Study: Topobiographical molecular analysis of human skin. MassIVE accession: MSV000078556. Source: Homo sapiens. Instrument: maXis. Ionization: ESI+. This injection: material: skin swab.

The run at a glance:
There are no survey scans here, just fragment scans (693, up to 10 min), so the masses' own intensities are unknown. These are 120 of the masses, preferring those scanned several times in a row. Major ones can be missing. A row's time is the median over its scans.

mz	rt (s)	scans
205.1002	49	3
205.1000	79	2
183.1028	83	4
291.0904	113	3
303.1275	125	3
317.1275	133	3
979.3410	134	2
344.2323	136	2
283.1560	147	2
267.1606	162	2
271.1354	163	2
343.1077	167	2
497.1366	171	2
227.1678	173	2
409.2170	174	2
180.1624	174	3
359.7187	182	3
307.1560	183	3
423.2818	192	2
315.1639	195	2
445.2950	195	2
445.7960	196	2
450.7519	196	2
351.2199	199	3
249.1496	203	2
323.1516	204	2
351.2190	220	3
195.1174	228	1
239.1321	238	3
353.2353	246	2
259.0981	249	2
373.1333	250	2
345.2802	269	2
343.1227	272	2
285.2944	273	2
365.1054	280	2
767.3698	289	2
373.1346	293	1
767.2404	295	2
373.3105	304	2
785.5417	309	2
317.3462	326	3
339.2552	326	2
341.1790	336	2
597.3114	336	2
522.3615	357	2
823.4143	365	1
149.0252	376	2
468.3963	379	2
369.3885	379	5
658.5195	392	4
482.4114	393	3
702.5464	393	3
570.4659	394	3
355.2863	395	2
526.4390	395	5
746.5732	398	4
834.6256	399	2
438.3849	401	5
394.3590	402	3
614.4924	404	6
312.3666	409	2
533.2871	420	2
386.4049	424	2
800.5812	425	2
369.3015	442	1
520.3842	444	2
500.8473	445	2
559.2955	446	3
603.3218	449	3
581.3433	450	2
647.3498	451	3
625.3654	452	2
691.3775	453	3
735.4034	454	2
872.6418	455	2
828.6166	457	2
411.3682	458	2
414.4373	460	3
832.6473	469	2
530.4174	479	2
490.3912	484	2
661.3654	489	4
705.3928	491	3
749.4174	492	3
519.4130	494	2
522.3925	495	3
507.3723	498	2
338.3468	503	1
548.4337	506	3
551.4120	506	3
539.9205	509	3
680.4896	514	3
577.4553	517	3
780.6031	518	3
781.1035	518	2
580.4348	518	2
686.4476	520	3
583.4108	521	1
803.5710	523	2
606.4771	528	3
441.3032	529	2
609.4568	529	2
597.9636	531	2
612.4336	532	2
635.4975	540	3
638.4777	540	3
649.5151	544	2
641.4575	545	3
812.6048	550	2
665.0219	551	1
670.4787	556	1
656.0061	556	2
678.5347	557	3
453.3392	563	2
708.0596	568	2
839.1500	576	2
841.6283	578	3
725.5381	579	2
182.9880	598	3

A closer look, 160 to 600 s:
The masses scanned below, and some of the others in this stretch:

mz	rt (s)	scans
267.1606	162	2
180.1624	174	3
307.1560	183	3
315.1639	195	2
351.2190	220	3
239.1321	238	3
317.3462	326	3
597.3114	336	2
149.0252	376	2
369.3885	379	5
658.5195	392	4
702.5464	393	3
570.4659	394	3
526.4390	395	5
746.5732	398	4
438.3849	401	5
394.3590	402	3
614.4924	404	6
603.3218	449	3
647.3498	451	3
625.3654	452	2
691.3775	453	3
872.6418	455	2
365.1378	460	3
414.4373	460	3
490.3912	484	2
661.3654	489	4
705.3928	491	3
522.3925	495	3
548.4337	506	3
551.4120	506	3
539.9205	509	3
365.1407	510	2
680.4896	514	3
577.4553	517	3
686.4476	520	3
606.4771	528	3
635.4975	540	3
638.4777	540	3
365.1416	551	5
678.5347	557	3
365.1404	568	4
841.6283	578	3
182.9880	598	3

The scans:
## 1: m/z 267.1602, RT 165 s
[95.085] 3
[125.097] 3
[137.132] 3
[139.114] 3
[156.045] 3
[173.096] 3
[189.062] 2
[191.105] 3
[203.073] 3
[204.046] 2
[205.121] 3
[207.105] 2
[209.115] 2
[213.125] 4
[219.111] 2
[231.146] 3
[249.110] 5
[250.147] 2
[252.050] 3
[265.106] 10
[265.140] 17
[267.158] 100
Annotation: Tentative composition C15H23O4+. This scan alone may not settle the call.

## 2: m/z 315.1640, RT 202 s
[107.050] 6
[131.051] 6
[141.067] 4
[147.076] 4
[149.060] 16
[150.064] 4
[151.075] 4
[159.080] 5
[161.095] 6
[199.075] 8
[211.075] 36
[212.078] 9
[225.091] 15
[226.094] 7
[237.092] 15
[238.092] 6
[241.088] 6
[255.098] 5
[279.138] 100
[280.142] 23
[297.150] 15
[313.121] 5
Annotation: Reads as metal adduct ion. Confidence 0.55.

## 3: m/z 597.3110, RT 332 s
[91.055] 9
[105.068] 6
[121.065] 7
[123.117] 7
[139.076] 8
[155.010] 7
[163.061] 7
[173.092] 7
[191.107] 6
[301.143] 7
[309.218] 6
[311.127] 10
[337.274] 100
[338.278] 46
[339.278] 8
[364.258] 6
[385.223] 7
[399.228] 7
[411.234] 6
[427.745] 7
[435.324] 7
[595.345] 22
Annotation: Tentative composition C38H43O6+. What was isolated is the M+2 isotope of that ion.

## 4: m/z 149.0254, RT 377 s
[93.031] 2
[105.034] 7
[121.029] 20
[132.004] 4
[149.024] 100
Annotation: Tentative composition C8H5O3+. Confidence 0.89.
Assigned peaks: m/z 93.031 C6H5O+ loss of C2O2 | m/z 105.034 C7H5O+ loss of CO2 | m/z 121.029 C7H5O2+ loss of CO | m/z 149.024 C8H5O3+ (precursor)

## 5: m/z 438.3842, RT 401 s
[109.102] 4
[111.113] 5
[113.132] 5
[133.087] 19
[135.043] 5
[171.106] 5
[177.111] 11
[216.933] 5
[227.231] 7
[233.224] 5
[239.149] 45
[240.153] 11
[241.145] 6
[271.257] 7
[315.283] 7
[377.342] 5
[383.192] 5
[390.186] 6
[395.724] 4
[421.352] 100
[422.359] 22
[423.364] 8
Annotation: Ion C23H52NO6+, likely [M+NH4]+ of C23H48O6; structure open. Confidence 0.75.
Ranked candidates for C23H48O6 [M+NH4]+: 2-[2-[2-[2-(2-tridecoxyethoxy)ethoxy]ethoxy]ethoxy]ethanol, CCCCCCCCCCCCCOCCOCCOCCOCCOCCO, p=0.14 | CC(C)CCCCCCCCCCOCCOCCOCCOCCOCCO, p=0.04 | something else, p=0.82
Assigned peaks: m/z 109.102 C8H13+ | m/z 113.132 C8H17+ | m/z 233.224 C17H29+ | m/z 239.149 C10H23O6+ | m/z 421.352 C23H49O6+ loss of NH3

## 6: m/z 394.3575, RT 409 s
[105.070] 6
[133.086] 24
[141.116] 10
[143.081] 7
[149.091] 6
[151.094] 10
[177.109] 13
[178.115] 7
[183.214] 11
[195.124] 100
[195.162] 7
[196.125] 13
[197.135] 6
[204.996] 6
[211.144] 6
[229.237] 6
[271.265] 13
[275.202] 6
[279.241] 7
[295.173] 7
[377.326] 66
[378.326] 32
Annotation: Ion C21H48NO5+, likely [M+NH4]+ of C21H44O5; structure open. Confidence 0.76.
Ranked candidates for C21H44O5 [M+NH4]+: 2-[2-[2-(2-tridecoxyethoxy)ethoxy]ethoxy]ethanol, CCCCCCCCCCCCCOCCOCCOCCOCCO, p=0.10 | something else, p=0.90
Assigned peaks: m/z 105.070 C8H9+ | m/z 151.094 C6H15O4+ | m/z 195.124 C8H19O5+ | m/z 377.326 C21H45O5+ loss of NH3

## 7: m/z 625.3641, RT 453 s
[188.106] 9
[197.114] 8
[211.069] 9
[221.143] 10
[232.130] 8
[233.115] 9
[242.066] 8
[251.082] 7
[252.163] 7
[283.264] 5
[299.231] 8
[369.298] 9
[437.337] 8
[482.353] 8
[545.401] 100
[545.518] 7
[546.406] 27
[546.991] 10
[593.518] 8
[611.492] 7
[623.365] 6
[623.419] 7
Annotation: Tentative composition C28H58NaO11S+. This scan alone may not settle the call. Confidence 0.67.
Ranked candidates for C28H58O11S [M+Na]+: CCCCCCCCCCCCCCOCCOCCOCCOCCOCCOCCOCCOS(=O)(=O)O, p=0.32 | something else, p=0.68
Assigned peaks: m/z 283.264 C18H35O2+ | m/z 369.298 C20H42NaO4+ | m/z 545.401 C28H58NaO8+ loss of SO3

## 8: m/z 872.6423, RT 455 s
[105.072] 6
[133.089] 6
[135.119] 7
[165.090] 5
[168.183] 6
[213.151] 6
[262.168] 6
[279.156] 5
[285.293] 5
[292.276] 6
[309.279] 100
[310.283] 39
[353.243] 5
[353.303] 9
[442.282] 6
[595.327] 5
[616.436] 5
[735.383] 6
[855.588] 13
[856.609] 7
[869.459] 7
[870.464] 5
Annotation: Tentative composition C48H91NO10P+. Another ion of the same compound would help confirm this. Confidence 0.51.
Assigned peaks: m/z 165.090 C10H13O2+ | m/z 279.156 C16H23O4+ | m/z 309.279 C20H37O2+ | m/z 353.303 C22H41O3+ | m/z 856.609 C47H87NO10P+ loss of CH4

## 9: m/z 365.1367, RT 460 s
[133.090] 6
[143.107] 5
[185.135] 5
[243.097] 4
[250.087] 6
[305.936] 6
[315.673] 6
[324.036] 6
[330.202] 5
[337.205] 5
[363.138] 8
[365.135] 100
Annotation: The ion is C20H22NaO5+. Another ion of the same compound would help confirm this.

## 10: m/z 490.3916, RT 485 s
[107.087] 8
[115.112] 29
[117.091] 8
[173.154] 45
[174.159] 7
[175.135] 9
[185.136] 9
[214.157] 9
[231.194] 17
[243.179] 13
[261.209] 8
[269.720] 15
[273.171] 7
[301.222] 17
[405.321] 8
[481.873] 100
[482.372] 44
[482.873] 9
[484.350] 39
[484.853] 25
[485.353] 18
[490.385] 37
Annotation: Tentative composition C30H52NO4+. This scan alone may not settle the call. Some main peaks are unassigned, so the spectrum may be mixed.

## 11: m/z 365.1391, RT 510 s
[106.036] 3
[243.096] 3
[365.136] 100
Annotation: [M+Na]+ of C20H22O5; a weak lead is Di(propylene glycol) dibenzoate, CC(COCC(C)OC(=O)c1ccccc1)OC(=O)c1ccccc1 or something close to it. Another ion of the same compound would help confirm this. Confidence 0.59.
Assigned peaks: m/z 243.096 C13H16NaO3+ | m/z 365.136 C20H22NaO5+ (precursor)

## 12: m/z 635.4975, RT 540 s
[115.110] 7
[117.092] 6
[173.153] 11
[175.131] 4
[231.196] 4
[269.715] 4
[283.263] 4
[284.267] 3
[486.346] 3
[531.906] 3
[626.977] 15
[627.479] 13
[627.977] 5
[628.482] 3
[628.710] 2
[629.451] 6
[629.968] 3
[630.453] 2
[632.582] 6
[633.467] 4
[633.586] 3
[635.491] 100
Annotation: Tentative composition C37H67N2O6+. Another ion of the same compound would help confirm this.

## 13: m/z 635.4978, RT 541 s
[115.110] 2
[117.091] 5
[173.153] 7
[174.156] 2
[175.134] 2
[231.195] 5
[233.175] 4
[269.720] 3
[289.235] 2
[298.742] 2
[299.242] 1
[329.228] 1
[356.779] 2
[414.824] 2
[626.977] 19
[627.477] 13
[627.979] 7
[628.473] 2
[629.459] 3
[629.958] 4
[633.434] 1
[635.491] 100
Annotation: Tentative composition C37H67N2O6+. Another ion of the same compound would help confirm this.

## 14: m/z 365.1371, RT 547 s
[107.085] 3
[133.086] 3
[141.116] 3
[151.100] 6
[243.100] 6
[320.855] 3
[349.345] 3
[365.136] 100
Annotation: Tentative composition C20H22NaO5+. This scan alone may not settle the call.

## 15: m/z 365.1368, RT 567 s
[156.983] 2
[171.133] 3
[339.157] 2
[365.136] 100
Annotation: Tentative composition C20H22NaO5+. This scan alone may not settle the call.

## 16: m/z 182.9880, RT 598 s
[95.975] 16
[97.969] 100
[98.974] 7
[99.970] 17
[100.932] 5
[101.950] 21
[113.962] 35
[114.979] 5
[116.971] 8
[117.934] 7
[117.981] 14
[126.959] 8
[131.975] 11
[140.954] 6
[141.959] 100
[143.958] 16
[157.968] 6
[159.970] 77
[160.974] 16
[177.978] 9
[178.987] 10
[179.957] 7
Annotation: Reads as inorganic or metal-containing ion. Confidence 0.80.

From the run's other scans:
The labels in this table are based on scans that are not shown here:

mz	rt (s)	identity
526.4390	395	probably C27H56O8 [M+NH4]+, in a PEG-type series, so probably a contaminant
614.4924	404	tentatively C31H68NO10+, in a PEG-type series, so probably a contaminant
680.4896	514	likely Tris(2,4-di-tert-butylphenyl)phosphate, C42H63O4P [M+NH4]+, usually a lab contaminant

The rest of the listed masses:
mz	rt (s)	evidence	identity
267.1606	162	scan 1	tentatively C15H23O4+
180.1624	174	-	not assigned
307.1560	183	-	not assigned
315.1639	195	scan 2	probably a metal adduct ion
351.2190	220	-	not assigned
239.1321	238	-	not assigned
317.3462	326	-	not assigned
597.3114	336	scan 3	perhaps an isotope peak of C38H43O6+
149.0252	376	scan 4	tentatively C8H5O3+
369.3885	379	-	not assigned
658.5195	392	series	likely a PEG-type polymer or detergent, one of a series 44.026 Da apart in neutral mass
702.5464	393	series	likely a PEG-type polymer or detergent, one of a series 44.026 Da apart in neutral mass
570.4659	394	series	likely a PEG-type polymer or detergent, one of a series 44.026 Da apart in neutral mass
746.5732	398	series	likely a PEG-type polymer or detergent, one of a series 44.026 Da apart in neutral mass
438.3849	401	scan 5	probably C23H48O6 [M+NH4]+, in a PEG-type series, so probably a contaminant
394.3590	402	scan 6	probably C21H44O5 [M+NH4]+, in a PEG-type series, so probably a contaminant
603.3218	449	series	likely a PEG-type polymer or detergent, one of a series 44.026 Da apart in neutral mass
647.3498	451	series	likely a PEG-type polymer or detergent, one of a series 44.026 Da apart in neutral mass
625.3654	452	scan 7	tentatively C28H58NaO11S+
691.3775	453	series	likely a PEG-type polymer or detergent, one of a series 44.026 Da apart in neutral mass
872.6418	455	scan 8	tentatively C48H91NO10P+
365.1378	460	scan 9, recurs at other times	probably C20H22NaO5+ (perhaps background, or a peak's tail)
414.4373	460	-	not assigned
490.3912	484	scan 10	tentatively C30H52NO4+ (the spectrum may be mixed)
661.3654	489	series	likely a PEG-type polymer or detergent, one of a series 44.026 Da apart in neutral mass
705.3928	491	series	likely a PEG-type polymer or detergent, one of a series 44.026 Da apart in neutral mass
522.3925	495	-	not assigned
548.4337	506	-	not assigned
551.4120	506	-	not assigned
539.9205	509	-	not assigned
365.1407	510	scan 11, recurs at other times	tentatively Di(propylene glycol) dibenzoate or an isomer, C20H22O5 [M+Na]+, usually a lab contaminant (perhaps background, or a peak's tail)
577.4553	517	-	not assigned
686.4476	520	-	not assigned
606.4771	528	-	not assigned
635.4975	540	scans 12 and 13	tentatively C37H67N2O6+
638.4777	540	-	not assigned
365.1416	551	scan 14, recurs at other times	tentatively C20H22NaO5+ (perhaps background, or a peak's tail)
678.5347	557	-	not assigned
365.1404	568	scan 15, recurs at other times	tentatively C20H22NaO5+ (perhaps background, or a peak's tail)
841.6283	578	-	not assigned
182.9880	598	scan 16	probably an inorganic or metal-containing ion